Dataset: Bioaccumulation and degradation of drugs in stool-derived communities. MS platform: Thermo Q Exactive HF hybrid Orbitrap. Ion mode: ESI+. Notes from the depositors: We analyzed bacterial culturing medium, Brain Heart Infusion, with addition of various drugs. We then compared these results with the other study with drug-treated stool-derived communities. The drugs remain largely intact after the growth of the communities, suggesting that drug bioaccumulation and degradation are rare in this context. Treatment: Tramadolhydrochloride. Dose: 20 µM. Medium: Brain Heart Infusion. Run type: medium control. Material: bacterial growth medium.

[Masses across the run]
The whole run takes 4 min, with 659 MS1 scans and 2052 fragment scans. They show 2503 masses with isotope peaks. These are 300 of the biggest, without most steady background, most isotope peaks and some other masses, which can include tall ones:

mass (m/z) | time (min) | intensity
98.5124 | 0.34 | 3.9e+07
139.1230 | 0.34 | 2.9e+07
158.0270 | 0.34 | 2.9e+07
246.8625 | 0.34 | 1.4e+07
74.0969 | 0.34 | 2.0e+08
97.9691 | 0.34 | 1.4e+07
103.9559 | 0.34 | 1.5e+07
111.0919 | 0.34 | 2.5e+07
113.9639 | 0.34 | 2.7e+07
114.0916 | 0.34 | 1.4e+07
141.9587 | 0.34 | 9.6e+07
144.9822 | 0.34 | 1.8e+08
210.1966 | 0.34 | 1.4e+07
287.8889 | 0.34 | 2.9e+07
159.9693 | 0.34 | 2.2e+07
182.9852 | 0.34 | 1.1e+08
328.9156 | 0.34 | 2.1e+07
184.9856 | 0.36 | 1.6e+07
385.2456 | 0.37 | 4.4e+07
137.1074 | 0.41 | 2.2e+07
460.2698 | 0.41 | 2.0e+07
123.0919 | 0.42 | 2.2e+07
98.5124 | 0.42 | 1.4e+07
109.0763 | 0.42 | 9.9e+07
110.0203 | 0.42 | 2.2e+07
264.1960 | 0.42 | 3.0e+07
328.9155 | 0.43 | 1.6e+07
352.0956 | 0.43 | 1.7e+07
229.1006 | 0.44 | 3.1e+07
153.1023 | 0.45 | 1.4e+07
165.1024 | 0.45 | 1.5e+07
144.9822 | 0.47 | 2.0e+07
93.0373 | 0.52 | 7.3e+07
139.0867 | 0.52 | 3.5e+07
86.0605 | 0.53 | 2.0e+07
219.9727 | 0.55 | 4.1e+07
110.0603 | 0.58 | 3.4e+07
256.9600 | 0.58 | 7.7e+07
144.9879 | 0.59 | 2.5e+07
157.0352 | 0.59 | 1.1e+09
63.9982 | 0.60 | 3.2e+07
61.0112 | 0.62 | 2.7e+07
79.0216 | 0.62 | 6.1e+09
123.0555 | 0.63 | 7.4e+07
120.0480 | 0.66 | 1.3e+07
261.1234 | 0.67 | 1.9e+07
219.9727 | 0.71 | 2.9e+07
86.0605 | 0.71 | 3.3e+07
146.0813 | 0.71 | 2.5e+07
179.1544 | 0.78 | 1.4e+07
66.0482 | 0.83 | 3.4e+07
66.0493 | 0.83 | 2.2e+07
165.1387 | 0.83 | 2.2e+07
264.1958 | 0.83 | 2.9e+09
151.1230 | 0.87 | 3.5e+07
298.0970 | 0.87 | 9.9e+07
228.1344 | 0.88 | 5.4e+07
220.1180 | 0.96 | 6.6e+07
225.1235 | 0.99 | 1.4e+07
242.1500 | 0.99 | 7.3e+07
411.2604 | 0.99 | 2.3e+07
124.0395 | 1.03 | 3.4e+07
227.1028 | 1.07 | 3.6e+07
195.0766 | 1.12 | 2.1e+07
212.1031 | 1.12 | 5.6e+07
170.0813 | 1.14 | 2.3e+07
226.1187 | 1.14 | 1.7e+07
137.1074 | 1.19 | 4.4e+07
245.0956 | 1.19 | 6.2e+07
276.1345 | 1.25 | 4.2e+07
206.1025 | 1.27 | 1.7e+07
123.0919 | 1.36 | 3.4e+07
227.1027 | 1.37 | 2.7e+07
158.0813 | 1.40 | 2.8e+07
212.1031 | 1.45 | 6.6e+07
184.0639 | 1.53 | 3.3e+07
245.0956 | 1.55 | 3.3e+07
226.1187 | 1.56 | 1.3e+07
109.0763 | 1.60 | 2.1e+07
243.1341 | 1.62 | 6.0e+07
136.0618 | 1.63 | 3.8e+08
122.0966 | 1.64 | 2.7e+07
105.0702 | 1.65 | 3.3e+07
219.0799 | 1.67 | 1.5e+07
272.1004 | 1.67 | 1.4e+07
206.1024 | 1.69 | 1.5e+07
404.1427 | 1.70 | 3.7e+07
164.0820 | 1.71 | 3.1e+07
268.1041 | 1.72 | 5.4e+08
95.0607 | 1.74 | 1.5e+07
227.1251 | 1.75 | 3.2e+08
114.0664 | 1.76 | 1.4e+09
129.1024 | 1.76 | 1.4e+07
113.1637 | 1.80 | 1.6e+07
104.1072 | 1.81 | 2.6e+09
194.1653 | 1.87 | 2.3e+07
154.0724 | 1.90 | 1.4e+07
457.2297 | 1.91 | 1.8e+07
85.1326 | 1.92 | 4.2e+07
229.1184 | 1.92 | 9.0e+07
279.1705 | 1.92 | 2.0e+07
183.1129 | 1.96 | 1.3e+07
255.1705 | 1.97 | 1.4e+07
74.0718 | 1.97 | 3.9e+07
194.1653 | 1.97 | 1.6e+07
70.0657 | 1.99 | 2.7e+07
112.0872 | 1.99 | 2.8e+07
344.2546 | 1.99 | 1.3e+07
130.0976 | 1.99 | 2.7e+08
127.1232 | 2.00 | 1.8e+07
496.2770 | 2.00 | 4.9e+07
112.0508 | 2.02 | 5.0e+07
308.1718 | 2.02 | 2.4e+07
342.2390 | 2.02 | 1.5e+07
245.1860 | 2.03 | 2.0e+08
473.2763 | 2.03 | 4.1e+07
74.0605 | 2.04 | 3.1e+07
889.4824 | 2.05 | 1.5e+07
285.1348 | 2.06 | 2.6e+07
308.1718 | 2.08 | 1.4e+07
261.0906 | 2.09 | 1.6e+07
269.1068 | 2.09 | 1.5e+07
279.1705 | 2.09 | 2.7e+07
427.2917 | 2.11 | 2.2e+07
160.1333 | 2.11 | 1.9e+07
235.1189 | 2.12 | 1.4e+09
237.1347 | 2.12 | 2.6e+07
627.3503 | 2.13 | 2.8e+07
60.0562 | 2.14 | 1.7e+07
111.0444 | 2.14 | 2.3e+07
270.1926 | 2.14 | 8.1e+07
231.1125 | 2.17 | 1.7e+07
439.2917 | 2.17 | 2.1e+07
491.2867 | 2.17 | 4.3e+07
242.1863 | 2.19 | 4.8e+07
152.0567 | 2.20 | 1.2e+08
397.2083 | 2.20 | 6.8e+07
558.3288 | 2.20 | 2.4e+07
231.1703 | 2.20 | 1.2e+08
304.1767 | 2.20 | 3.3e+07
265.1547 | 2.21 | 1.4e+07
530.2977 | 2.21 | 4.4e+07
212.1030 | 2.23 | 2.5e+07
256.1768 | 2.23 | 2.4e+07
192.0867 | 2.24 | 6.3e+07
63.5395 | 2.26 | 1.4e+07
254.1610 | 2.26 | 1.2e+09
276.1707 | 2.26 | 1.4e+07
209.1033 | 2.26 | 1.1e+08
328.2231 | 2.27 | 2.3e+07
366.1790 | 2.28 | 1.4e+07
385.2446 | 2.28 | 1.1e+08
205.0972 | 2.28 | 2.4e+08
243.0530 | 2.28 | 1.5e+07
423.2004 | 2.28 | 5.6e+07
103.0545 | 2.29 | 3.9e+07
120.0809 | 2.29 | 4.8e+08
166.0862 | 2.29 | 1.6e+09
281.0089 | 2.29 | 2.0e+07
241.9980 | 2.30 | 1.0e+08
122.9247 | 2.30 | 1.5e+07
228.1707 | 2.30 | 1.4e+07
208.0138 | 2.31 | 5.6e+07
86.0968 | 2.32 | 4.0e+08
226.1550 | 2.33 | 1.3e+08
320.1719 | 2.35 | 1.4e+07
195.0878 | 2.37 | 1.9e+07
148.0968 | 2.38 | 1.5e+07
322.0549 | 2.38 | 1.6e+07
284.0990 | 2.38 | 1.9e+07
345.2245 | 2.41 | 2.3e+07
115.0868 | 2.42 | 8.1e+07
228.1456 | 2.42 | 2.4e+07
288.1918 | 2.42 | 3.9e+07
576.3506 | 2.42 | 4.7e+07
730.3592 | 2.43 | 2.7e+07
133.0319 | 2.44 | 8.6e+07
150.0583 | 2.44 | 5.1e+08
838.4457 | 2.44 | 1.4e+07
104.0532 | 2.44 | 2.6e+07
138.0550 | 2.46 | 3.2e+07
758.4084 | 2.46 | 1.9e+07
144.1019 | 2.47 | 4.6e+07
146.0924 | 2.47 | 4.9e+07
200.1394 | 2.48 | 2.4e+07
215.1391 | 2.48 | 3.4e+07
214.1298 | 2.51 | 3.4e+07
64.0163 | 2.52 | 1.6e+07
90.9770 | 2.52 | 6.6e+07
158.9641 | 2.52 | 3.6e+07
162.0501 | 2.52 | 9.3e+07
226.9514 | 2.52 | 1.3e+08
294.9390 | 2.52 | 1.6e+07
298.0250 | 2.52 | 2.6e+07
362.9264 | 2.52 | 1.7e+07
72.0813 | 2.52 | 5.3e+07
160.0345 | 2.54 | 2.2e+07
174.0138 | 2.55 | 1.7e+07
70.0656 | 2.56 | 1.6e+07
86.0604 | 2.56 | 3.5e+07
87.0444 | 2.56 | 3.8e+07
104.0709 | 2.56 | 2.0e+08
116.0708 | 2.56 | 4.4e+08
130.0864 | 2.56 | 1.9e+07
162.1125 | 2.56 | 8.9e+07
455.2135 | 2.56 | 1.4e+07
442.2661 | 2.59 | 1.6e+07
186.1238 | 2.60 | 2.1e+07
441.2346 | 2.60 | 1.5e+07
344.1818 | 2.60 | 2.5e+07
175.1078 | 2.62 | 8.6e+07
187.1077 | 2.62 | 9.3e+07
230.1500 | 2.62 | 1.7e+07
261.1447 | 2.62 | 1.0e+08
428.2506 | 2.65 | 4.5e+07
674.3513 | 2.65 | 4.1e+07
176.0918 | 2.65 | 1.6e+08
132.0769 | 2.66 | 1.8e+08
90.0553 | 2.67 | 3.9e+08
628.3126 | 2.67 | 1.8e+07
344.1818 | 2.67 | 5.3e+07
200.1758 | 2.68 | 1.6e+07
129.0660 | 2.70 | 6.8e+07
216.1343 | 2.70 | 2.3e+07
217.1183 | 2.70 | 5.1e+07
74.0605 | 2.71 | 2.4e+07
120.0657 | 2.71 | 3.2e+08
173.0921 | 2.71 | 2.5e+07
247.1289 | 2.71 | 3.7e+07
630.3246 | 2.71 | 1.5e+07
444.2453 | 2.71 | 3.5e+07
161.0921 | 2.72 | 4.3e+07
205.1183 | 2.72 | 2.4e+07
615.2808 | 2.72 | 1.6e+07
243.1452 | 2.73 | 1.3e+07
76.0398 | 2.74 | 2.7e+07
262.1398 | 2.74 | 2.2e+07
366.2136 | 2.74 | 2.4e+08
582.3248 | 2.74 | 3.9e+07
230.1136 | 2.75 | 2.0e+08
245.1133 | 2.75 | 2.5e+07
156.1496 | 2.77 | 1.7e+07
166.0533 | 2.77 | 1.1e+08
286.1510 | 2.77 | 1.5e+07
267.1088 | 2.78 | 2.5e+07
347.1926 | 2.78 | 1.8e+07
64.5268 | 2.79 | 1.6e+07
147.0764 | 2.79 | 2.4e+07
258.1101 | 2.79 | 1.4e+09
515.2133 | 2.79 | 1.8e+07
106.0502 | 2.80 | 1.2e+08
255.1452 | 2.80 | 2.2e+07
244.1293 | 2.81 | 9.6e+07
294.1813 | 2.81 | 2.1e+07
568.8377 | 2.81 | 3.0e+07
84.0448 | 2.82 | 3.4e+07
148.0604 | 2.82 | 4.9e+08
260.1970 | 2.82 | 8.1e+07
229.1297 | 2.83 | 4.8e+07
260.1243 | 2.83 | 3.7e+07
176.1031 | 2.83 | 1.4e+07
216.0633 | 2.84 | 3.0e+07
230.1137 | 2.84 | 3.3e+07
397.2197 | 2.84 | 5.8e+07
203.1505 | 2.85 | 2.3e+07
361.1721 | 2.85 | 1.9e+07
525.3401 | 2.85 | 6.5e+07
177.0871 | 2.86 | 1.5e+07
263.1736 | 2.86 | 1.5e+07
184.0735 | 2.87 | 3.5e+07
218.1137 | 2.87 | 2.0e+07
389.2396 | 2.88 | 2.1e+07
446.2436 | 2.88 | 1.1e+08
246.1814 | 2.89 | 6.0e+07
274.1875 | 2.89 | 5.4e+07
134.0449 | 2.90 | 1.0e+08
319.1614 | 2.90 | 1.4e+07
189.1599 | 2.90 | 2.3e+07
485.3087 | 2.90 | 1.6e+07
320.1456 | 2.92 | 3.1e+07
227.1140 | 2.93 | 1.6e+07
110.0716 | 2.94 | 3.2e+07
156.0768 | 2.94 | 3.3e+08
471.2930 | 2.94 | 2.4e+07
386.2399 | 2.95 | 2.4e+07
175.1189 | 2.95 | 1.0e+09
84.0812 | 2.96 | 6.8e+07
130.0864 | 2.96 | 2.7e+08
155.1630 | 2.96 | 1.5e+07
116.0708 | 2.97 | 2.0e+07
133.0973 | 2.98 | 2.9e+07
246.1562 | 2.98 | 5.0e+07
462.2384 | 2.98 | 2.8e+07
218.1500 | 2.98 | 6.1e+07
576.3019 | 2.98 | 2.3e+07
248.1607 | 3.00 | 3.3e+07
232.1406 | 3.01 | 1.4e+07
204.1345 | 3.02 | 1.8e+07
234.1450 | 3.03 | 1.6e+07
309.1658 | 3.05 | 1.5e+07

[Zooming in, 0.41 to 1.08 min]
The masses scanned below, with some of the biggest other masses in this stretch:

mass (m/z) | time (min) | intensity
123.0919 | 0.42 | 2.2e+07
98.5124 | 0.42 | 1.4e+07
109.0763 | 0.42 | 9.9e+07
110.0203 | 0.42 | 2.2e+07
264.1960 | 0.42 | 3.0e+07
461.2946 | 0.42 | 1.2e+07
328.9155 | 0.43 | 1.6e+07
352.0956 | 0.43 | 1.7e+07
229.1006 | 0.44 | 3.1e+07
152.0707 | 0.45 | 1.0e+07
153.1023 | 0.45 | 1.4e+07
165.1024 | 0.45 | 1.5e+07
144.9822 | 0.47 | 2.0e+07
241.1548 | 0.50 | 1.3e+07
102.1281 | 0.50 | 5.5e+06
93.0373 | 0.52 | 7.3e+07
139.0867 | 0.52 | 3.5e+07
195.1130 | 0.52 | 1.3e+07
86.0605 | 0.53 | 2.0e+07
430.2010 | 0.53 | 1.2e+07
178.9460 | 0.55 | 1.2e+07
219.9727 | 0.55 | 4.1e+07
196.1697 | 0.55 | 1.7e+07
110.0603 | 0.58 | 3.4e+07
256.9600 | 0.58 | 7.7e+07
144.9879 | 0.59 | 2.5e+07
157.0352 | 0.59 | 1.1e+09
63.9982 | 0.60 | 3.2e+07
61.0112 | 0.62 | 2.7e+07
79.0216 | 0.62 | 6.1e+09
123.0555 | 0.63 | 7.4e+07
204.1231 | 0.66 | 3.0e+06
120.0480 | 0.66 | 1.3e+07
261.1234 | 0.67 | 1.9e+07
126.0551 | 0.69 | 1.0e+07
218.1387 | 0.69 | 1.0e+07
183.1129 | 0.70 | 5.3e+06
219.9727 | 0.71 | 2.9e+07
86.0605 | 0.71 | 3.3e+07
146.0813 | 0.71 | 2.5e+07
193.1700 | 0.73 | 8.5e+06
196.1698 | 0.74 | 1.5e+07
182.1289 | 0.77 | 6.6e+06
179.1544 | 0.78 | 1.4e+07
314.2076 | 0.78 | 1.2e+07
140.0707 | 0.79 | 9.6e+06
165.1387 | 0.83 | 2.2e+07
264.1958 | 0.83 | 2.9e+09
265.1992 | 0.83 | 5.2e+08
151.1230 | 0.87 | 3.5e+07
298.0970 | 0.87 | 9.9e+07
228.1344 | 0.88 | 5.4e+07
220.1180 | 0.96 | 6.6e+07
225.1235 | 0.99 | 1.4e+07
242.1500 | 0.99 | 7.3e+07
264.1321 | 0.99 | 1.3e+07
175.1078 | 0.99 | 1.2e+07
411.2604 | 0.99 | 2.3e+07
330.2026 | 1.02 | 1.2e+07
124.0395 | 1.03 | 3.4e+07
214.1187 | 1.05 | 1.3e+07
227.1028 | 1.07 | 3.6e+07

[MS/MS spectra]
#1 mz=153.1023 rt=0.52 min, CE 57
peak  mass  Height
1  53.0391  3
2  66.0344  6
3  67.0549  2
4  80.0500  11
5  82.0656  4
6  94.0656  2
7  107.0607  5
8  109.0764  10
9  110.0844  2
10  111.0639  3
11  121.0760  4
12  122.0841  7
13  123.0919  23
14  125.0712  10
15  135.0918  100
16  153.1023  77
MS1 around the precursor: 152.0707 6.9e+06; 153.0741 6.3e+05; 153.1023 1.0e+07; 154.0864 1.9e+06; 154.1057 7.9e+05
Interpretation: Composition C8H13N2O+; not identified further. Class: Diazines.
Peak assignments: 153.1023: precursor; 135.0918: C8H11N2+ (loss of H2O); 125.0712: C6H9N2O+ (loss of C2H4); 123.0919: C7H11N2+ (loss of CH2O); 109.0764: C6H9N2+ (loss of C2H4O); 107.0607: C6H7N2+ (loss of C2H6O); 80.0500: C5H6N+ (loss of C3H7NO); 66.0344: C4H4N+ (loss of C4H9NO)

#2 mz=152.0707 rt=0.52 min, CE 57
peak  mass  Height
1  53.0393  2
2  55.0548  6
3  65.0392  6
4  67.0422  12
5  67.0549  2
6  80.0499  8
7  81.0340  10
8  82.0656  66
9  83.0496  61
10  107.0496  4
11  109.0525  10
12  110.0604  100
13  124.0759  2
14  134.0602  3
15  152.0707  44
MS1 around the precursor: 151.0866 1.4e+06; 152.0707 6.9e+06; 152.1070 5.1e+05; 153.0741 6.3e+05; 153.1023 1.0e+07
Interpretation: Composition C8H10NO2+; not identified further. Class: Furans.
Peak assignments: 152.0707: precursor; 110.0604: C6H8NO+ (loss of C2H2O); 109.0525: C6H7NO+•; 83.0496: C5H7O+ (loss of C3H3NO); 82.0656: C5H8N+ (loss of C3H2O2); 81.0340: C5H5O+ (loss of C3H5NO); 80.0499: C5H6N+ (loss of C3H4O2); 65.0392: C5H5+ (loss of C3H5NO2); 55.0548: C4H7+ (loss of C4H3NO2)

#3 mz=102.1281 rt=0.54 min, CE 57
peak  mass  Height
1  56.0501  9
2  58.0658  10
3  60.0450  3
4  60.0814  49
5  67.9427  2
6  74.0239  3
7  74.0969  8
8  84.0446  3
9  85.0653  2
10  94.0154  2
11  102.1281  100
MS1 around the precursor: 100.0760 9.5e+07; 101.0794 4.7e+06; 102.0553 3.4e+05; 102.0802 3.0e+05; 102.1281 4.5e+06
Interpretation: Composition C6H16N+; not identified further.
Peak assignments: 102.1281: precursor; 74.0969: C4H12N+ (loss of C2H4); 60.0814: C3H10N+ (loss of C3H6); 58.0658: C3H8N+ (loss of C3H8)

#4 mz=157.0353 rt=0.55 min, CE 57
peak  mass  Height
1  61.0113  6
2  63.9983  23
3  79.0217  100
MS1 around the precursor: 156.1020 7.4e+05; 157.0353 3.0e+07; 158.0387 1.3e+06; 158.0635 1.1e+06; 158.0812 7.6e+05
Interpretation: Composition C4H13O2S2+; not identified further.
Peak assignments: 79.0217: C2H7OS+ (loss of C2H6OS); 61.0113: C2H5S+

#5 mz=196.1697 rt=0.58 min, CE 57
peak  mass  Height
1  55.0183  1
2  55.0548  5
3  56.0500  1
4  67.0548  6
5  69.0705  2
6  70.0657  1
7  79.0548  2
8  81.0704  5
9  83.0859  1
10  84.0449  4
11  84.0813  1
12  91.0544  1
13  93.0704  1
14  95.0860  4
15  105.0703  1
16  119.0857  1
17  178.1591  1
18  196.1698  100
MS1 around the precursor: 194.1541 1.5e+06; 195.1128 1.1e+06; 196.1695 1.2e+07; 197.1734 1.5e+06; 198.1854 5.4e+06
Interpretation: Composition C12H22NO+; not identified further.
Peak assignments: 196.1698: precursor; 178.1591: C12H20N+ (loss of H2O); 119.0857: C9H11+; 105.0703: C8H9+; 95.0860: C7H11+ (loss of C5H11NO); 93.0704: C7H9+ (loss of C5H13NO); 91.0544: C7H7+; 84.0813: C5H10N+ (loss of C7H12O); 84.0449: C4H6NO+ (loss of C8H16); 83.0859: C6H11+ (loss of C6H11NO); 81.0704: C6H9+ (loss of C6H13NO); 79.0548: C6H7+ (loss of C6H15NO); 70.0657: C4H8N+ (loss of C8H14O); 69.0705: C5H9+ (loss of C7H13NO); 67.0548: C5H7+ (loss of C7H15NO); 56.0500: C3H6N+ (loss of C9H16O); 55.0548: C4H7+ (loss of C8H15NO); 55.0183: C3H3O+ (loss of C9H19N)

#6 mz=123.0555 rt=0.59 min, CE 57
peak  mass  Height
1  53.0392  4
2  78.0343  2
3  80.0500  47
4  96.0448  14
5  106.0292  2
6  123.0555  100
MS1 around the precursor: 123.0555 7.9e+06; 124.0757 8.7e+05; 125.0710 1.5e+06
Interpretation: Putatively Nicotinamide (C6H6N2O, [M+H]+): NC(=O)c1cccnc1.
Peak assignments: 123.0555: precursor; 106.0292: C6H4NO+ (loss of NH3); 96.0448: C5H6NO+ (loss of HCN); 80.0500: C5H6N+ (loss of HNCO); 78.0343: C5H4N+ (loss of CH3NO); 53.0392: C4H5+ (loss of C2H2N2O)

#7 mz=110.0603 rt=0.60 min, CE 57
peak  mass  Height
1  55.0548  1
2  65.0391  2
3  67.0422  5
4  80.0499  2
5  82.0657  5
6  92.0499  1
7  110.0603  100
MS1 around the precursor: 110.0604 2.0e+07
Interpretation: C6H8NO+; most likely C6H7NO as [M+H]+. No structure assigned. Class: Pyridines and derivatives.
Peak assignments: 110.0603: precursor; 92.0499: C6H6N+ (loss of H2O); 82.0657: C5H8N+ (loss of CO); 80.0499: C5H6N+ (loss of CH2O); 65.0391: C5H5+ (loss of CH3NO); 55.0548: C4H7+ (loss of C2HNO)
Candidates for C6H7NO [M+H]+, with the chance of each: 3-Hydroxy-2-methylpyridine, Cc1ncccc1O 0.28; 6-Methyl-3-hydroxypyridine, Cc1ccc(O)cn1 0.04; other 0.68

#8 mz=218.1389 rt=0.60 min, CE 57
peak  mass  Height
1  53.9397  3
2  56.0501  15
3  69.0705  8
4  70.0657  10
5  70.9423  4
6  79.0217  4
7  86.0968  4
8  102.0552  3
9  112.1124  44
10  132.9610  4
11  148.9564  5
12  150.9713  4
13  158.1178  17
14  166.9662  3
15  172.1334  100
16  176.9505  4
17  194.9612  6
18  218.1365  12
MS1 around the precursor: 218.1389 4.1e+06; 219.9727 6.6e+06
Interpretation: Composition C10H20NO4+; not identified further. Class: Carboxylic acids and derivatives.
Peak assignments: 172.1334: C9H18NO2+ (loss of CH2O2); 158.1178: C8H16NO2+ (loss of C2H4O2); 112.1124: C7H14N+ (loss of C3H6O4); 70.0657: C4H8N+ (loss of C6H12O4); 69.0705: C5H9+ (loss of C5H11NO4); 56.0501: C3H6N+ (loss of C7H14O4)

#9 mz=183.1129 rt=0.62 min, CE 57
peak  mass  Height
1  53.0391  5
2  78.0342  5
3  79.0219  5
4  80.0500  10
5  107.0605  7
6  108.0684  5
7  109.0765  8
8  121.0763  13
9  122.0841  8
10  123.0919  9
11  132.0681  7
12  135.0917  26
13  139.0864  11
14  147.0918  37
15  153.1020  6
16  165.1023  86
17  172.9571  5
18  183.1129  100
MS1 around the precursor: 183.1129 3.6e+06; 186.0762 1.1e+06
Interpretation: C9H15N2O2+; most likely C9H14N2O2 as [M+H]+. No structure assigned.
Peak assignments: 183.1129: precursor; 165.1023: C9H13N2O+ (loss of H2O); 153.1020: C8H13N2O+ (loss of CH2O); 147.0918: C9H11N2+ (loss of 2 H2O); 139.0864: C7H11N2O+ (loss of C2H4O); 135.0917: C8H11N2+ (loss of CH4O2); 123.0919: C7H11N2+ (loss of C2H4O2); 121.0763: C7H9N2+ (loss of C2H6O2); 109.0765: C6H9N2+ (loss of C3H6O2); 107.0605: C6H7N2+ (loss of C3H8O2); 80.0500: C5H6N+ (loss of C4H9NO2); 78.0342: C5H4N+ (loss of C4H11NO2); 53.0391: C4H5+ (loss of C5H10N2O2)

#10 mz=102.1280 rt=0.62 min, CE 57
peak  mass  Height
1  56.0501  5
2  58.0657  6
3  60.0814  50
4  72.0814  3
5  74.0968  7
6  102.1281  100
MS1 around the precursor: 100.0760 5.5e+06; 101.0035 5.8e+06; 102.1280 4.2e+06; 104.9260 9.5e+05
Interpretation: Composition C6H16N+; not identified further.
Peak assignments: 102.1281: precursor; 74.0968: C4H12N+ (loss of C2H4); 72.0814: C4H10N+ (loss of C2H6); 60.0814: C3H10N+ (loss of C3H6); 58.0657: C3H8N+ (loss of C3H8)

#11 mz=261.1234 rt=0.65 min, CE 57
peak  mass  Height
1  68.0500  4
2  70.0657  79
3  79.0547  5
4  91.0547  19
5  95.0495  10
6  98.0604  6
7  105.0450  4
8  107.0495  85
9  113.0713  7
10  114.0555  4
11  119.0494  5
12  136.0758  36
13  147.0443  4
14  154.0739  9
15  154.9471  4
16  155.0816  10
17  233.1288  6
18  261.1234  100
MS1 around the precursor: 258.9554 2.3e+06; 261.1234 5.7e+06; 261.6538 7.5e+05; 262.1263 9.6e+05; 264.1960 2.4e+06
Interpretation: Level 2: cyclo(tyrosyl-prolyl) | C14H16N2O3 | [M+H]+ | O=C1C(Cc2ccc(O)cc2)N=C(O)C2CCCN12.
Peak assignments: 261.1234: precursor; 233.1288: C13H17N2O2+ (loss of CO); 155.0816: C7H11N2O2+ (loss of C7H6O); 154.0739: C7H10N2O2+•; 147.0443: C9H7O2+ (loss of C5H10N2O); 136.0758: C8H10NO+ tyrosine immonium; 119.0494: C8H7O+ (loss of C6H10N2O2); 114.0555: C5H8NO2+ (loss of C9H9NO); 113.0713: C5H9N2O+ (loss of C9H8O2); 107.0495: C7H7O+ hydroxybenzyl; 105.0450: C6H5N2+ (loss of C8H12O3); 98.0604: C5H8NO+ (loss of C9H9NO2); 95.0495: C6H7O+ (loss of C8H10N2O2); 91.0547: C7H7+ benzyl/tropylium; 79.0547: C6H7+ (loss of C8H10N2O3); 70.0657: C4H8N+ pyrrolinium (proline/pyrrolidine immonium)

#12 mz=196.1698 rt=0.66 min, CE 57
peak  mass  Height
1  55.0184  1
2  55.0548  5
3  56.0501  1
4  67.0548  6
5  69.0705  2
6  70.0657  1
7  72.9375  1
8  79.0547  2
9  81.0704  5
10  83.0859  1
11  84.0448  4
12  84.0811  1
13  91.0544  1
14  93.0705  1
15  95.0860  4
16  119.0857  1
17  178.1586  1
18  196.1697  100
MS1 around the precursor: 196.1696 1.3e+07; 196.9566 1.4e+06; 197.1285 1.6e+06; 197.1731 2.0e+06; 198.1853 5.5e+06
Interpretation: C12H22NO+; most likely C12H21NO as [M+H]+. No structure assigned.
Peak assignments: 196.1697: precursor; 178.1586: C12H20N+ (loss of H2O); 119.0857: C9H11+; 95.0860: C7H11+ (loss of C5H11NO); 93.0705: C7H9+ (loss of C5H13NO); 91.0544: C7H7+; 84.0811: C5H10N+ (loss of C7H12O); 84.0448: C4H6NO+ (loss of C8H16); 83.0859: C6H11+ (loss of C6H11NO); 81.0704: C6H9+ (loss of C6H13NO); 79.0547: C6H7+ (loss of C6H15NO); 70.0657: C4H8N+ (loss of C8H14O); 69.0705: C5H9+ (loss of C7H13NO); 67.0548: C5H7+ (loss of C7H15NO); 56.0501: C3H6N+ (loss of C9H16O); 55.0548: C4H7+ (loss of C8H15NO); 55.0184: C3H3O+ (loss of C9H19N)
Candidates for C12H21NO [M+H]+, with the chance of each: 5-[(E)-oct-1-enyl]pyrrolidin-2-one, CCCCCCC=CC1CCC(=O)N1 0.16; other 0.84

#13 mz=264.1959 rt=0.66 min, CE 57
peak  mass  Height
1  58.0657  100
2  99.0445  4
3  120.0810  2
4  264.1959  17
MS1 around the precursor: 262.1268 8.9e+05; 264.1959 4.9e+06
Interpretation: Composition C16H26NO2+; not identified further.
Peak assignments: 264.1959: precursor; 58.0657: C3H8N+

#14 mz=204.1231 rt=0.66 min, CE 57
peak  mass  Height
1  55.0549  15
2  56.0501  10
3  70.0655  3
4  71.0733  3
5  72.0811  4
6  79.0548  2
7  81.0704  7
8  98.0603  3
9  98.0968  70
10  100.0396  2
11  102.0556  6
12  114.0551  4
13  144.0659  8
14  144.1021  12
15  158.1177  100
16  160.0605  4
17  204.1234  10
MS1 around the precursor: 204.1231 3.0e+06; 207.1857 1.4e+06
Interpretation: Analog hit: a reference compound | CCCCNC(CO)C(=O)O | [M+H]+ | delta +42.0106 | +C2H2O. That gives C9H17NO4 ([M+H]+). Treat the relationship as a lead only.
Peak assignments: 204.1234: precursor; 158.1177: C8H16NO2+ (loss of CH2O2); 144.1021: C7H14NO2+ (loss of C2H4O2); 144.0659: C6H10NO3+ (loss of C3H8O); 102.0556: C4H8NO2+ (loss of C5H10O2); 98.0968: C6H12N+ (loss of C3H6O4); 98.0603: C5H8NO+ (loss of C4H10O3); 70.0655: C4H8N+ (loss of C5H10O4); 56.0501: C3H6N+ (loss of C6H12O4)

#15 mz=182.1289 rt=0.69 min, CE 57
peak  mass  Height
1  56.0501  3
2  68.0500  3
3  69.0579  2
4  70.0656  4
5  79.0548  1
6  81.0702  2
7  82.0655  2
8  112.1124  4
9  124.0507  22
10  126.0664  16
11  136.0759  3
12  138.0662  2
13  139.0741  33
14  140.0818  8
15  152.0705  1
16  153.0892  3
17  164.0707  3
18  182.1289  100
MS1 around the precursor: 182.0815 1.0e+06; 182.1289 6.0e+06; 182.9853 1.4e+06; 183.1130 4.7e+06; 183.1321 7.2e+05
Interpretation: C9H16N3O+; most likely C9H15N3O as [M+H]+. No structure assigned.
Peak assignments: 182.1289: precursor; 140.0818: C6H10N3O+ (loss of C3H6); 139.0741: C6H9N3O+•; 138.0662: C6H8N3O+ (loss of C3H8); 136.0759: C8H10NO+ (loss of CH6N2); 126.0664: C5H8N3O+ (loss of C4H8); 124.0507: C5H6N3O+ (loss of C4H10); 112.1124: C7H14N+ (loss of C2H2N2O); 82.0655: C5H8N+ (loss of C4H8N2O); 81.0702: C6H9+ (loss of C3H7N3O); 70.0656: C4H8N+ (loss of C5H8N2O); 68.0500: C4H6N+ (loss of C5H10N2O); 56.0501: C3H6N+ (loss of C6H10N2O)

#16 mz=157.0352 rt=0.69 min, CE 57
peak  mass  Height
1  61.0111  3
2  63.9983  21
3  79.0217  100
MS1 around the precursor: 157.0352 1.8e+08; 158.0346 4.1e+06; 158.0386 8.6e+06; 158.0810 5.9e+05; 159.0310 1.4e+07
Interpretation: Composition C4H13O2S2+; not identified further.
Peak assignments: 79.0217: C2H7OS+ (loss of C2H6OS)

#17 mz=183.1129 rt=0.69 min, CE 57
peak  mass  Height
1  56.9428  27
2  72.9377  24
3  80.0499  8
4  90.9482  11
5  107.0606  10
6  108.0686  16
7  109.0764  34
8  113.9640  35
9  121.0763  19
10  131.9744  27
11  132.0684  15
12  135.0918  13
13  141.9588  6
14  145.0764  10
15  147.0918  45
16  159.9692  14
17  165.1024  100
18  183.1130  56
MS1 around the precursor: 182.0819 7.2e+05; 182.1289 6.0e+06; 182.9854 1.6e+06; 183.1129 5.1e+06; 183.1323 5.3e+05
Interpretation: Composition C9H15N2O2+; not identified further.
Peak assignments: 183.1130: precursor; 165.1024: C9H13N2O+ (loss of H2O); 147.0918: C9H11N2+ (loss of 2 H2O); 135.0918: C8H11N2+ (loss of CH4O2); 132.0684: C8H8N2+•; 121.0763: C7H9N2+ (loss of C2H6O2); 109.0764: C6H9N2+ (loss of C3H6O2); 108.0686: C6H8N2+•; 107.0606: C6H7N2+ (loss of C3H8O2); 80.0499: C5H6N+ (loss of C4H9NO2)

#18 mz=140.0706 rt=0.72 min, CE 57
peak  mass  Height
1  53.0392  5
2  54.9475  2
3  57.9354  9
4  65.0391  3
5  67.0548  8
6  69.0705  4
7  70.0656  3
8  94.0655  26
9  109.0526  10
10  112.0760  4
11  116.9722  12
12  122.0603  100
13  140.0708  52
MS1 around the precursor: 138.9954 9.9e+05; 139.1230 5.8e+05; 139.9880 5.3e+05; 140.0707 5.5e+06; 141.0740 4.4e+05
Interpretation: Composition C7H10NO2+; not identified further.
Peak assignments: 140.0708: precursor; 122.0603: C7H8NO+ (loss of H2O); 94.0655: C6H8N+ (loss of CH2O2); 67.0548: C5H7+ (loss of C2H3NO2); 53.0392: C4H5+ (loss of C3H5NO2)

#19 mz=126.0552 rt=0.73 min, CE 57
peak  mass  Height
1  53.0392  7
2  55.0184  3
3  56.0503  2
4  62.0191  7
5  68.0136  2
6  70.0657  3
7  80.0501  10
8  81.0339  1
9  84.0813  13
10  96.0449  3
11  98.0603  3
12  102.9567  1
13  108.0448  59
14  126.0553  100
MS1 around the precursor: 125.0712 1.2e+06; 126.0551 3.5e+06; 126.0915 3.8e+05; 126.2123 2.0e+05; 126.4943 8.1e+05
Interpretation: C6H8NO2+; most likely C6H7NO2 as [M+H]+. No structure assigned. Class: Pyridines and derivatives.
Peak assignments: 126.0553: precursor; 108.0448: C6H6NO+ (loss of H2O); 98.0603: C5H8NO+ (loss of CO); 96.0449: C5H6NO+ (loss of CH2O); 80.0501: C5H6N+ (loss of CH2O2); 70.0657: C4H8N+ (loss of C2O2); 55.0184: C3H3O+ (loss of C3H5NO); 53.0392: C4H5+ (loss of C2H3NO2)

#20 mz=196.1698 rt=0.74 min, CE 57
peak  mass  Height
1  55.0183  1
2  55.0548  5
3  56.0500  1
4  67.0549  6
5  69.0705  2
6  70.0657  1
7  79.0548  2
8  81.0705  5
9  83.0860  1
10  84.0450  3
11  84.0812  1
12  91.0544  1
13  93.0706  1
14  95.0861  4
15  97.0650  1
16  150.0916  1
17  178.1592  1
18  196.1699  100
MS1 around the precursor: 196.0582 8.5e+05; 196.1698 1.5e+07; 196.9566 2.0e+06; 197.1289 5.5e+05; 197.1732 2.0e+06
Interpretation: C12H22NO+; most likely C12H21NO as [M+H]+. No structure assigned.
Peak assignments: 196.1699: precursor; 178.1592: C12H20N+ (loss of H2O); 97.0650: C6H9O+ (loss of C6H13N); 95.0861: C7H11+ (loss of C5H11NO); 93.0706: C7H9+ (loss of C5H13NO); 91.0544: C7H7+; 84.0812: C5H10N+ (loss of C7H12O); 84.0450: C4H6NO+ (loss of C8H16); 83.0860: C6H11+ (loss of C6H11NO); 81.0705: C6H9+ (loss of C6H13NO); 79.0548: C6H7+ (loss of C6H15NO); 70.0657: C4H8N+ (loss of C8H14O); 69.0705: C5H9+ (loss of C7H13NO); 67.0549: C5H7+ (loss of C7H15NO); 56.0500: C3H6N+ (loss of C9H16O); 55.0548: C4H7+ (loss of C8H15NO); 55.0183: C3H3O+ (loss of C9H19N)
Candidates for C12H21NO [M+H]+, with the chance of each: 5-[(E)-oct-1-enyl]pyrrolidin-2-one, CCCCCCC=CC1CCC(=O)N1 0.16; other 0.84

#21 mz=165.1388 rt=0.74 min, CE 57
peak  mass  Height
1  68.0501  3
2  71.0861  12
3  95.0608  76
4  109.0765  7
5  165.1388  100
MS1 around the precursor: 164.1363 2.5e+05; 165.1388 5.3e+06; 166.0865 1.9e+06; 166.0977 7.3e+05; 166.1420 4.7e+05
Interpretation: Composition C10H17N2+; not identified further.
Peak assignments: 165.1388: precursor; 109.0765: C6H9N2+ (loss of C4H8); 95.0608: C5H7N2+ (loss of C5H10); 71.0861: C5H11+ (loss of C5H6N2)

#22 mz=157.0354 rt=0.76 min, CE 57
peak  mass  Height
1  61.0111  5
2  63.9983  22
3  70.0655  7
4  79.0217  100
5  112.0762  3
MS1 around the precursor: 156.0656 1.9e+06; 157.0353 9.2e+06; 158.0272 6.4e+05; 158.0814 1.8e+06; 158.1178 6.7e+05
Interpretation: Composition C4H13O2S2+; not identified further.
Peak assignments: 79.0217: C2H7OS+ (loss of C2H6OS); 61.0111: C2H5S+

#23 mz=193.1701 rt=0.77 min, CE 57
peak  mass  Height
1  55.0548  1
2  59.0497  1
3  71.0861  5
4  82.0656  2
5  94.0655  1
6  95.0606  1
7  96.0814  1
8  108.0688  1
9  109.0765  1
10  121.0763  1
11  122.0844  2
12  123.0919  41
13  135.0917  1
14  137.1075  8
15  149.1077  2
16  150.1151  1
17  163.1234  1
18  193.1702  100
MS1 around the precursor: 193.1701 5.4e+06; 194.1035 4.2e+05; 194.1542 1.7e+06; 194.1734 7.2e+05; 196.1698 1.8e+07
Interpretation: Composition C12H21N2+; not identified further.
Peak assignments: 193.1702: precursor; 137.1075: C8H13N2+ (loss of C4H8); 123.0919: C7H11N2+ (loss of C5H10); 82.0656: C5H8N+ (loss of C7H13N); 71.0861: C5H11+ (loss of C7H10N2)

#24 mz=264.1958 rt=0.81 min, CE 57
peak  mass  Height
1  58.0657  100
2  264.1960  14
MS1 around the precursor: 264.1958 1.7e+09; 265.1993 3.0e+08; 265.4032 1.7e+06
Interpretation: Composition C16H26NO2+; not identified further. A better scan would help confirm this.
Peak assignments: 264.1960: precursor; 58.0657: C3H8N+
Candidates for C16H25NO2 [M+H]+, with the chance of each: Tramadol, COc1cccc(C2(O)CCCCC2CN(C)C)c1 0.25; other 0.75

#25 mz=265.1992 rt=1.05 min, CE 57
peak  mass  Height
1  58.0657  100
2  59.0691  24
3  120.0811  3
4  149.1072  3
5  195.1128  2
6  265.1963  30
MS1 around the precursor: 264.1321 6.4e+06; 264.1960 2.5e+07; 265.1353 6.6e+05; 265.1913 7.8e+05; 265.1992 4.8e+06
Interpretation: Composition C16H26NO2+; not identified further. What was isolated is the M+1 isotope of that ion.

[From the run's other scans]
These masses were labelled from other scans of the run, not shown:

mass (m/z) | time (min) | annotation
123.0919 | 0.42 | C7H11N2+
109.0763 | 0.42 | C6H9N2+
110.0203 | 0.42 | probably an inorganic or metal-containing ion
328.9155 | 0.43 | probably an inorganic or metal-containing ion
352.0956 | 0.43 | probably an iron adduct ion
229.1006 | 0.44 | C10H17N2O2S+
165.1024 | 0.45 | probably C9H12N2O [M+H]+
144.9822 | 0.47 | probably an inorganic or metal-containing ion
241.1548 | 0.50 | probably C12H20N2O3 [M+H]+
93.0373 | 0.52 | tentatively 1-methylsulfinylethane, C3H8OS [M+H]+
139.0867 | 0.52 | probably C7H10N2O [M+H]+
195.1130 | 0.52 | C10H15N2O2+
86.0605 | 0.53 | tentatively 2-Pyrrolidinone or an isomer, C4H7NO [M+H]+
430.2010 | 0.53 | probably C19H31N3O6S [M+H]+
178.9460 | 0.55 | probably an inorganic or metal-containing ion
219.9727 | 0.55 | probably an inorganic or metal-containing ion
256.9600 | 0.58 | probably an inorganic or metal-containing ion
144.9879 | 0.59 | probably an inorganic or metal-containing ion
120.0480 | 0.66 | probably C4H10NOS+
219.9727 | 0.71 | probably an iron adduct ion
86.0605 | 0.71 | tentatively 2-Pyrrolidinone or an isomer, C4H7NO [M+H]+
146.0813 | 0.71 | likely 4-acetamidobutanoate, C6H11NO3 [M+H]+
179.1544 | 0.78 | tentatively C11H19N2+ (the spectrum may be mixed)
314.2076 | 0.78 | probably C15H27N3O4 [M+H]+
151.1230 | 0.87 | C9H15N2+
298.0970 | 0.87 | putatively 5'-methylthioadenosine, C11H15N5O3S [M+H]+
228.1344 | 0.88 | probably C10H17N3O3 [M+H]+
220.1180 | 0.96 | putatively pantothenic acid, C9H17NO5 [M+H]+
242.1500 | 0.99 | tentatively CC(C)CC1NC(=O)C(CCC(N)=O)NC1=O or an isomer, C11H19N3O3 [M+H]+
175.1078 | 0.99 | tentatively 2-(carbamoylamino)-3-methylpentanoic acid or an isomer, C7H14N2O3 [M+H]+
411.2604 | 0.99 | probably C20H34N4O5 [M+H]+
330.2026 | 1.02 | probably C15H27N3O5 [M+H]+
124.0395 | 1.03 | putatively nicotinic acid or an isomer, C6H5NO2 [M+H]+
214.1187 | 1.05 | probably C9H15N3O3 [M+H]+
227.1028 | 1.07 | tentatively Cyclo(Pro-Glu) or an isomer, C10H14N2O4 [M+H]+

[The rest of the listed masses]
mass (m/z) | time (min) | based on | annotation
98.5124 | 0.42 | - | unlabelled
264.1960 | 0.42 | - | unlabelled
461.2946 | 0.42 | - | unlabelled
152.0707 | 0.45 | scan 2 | C8H10NO2+
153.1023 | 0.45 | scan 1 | C8H13N2O+
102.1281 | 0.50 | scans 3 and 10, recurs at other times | C6H16N+ (perhaps background, or a peak's tail)
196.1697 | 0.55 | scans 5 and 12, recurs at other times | probably C12H21NO [M+H]+ (perhaps background, or a peak's tail)
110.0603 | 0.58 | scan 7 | probably C6H7NO [M+H]+
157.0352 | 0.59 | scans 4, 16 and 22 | C4H13O2S2+
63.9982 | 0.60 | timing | probably an in-source fragment of the molecule that gives 157.0352 (C4H13O2S2+)
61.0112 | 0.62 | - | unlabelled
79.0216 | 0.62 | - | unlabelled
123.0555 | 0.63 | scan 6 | putatively Nicotinamide, C6H6N2O [M+H]+
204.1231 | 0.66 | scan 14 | probably C9H17NO4 [M+H]+
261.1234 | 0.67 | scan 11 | putatively cyclo(tyrosyl-prolyl), C14H16N2O3 [M+H]+
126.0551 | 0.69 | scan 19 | probably C6H7NO2 [M+H]+
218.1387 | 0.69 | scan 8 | C10H20NO4+
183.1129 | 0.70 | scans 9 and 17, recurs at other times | probably C9H14N2O2 [M+H]+ (perhaps background, or a peak's tail)
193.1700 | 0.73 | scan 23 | C12H21N2+
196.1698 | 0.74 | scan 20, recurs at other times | probably C12H21NO [M+H]+ (perhaps background, or a peak's tail)
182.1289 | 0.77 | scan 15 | probably C9H15N3O [M+H]+
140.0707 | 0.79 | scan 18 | C7H10NO2+
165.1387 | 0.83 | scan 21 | C10H17N2+
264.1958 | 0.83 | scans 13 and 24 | C16H26NO2+
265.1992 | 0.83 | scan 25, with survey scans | probably an isotope peak of 264.1958
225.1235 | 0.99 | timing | probably [M+H-NH3]+ of the molecule that gives 242.1500 (tentatively CC(C)CC1NC(=O)C(CCC(N)=O)NC1=O or an isomer)
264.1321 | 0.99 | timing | probably [M+Na]+ of the molecule that gives 242.1500 (tentatively CC(C)CC1NC(=O)C(CCC(N)=O)NC1=O or an isomer)

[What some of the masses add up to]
- At 0.99 min, 3 masses probably come from one molecule, tentatively CC(C)CC1NC(=O)C(CCC(N)=O)NC1=O or an isomer (C11H19N3O3): 242.1500 [M+H]+, 264.1321 [M+Na]+ and 225.1235 [M+H-NH3]+.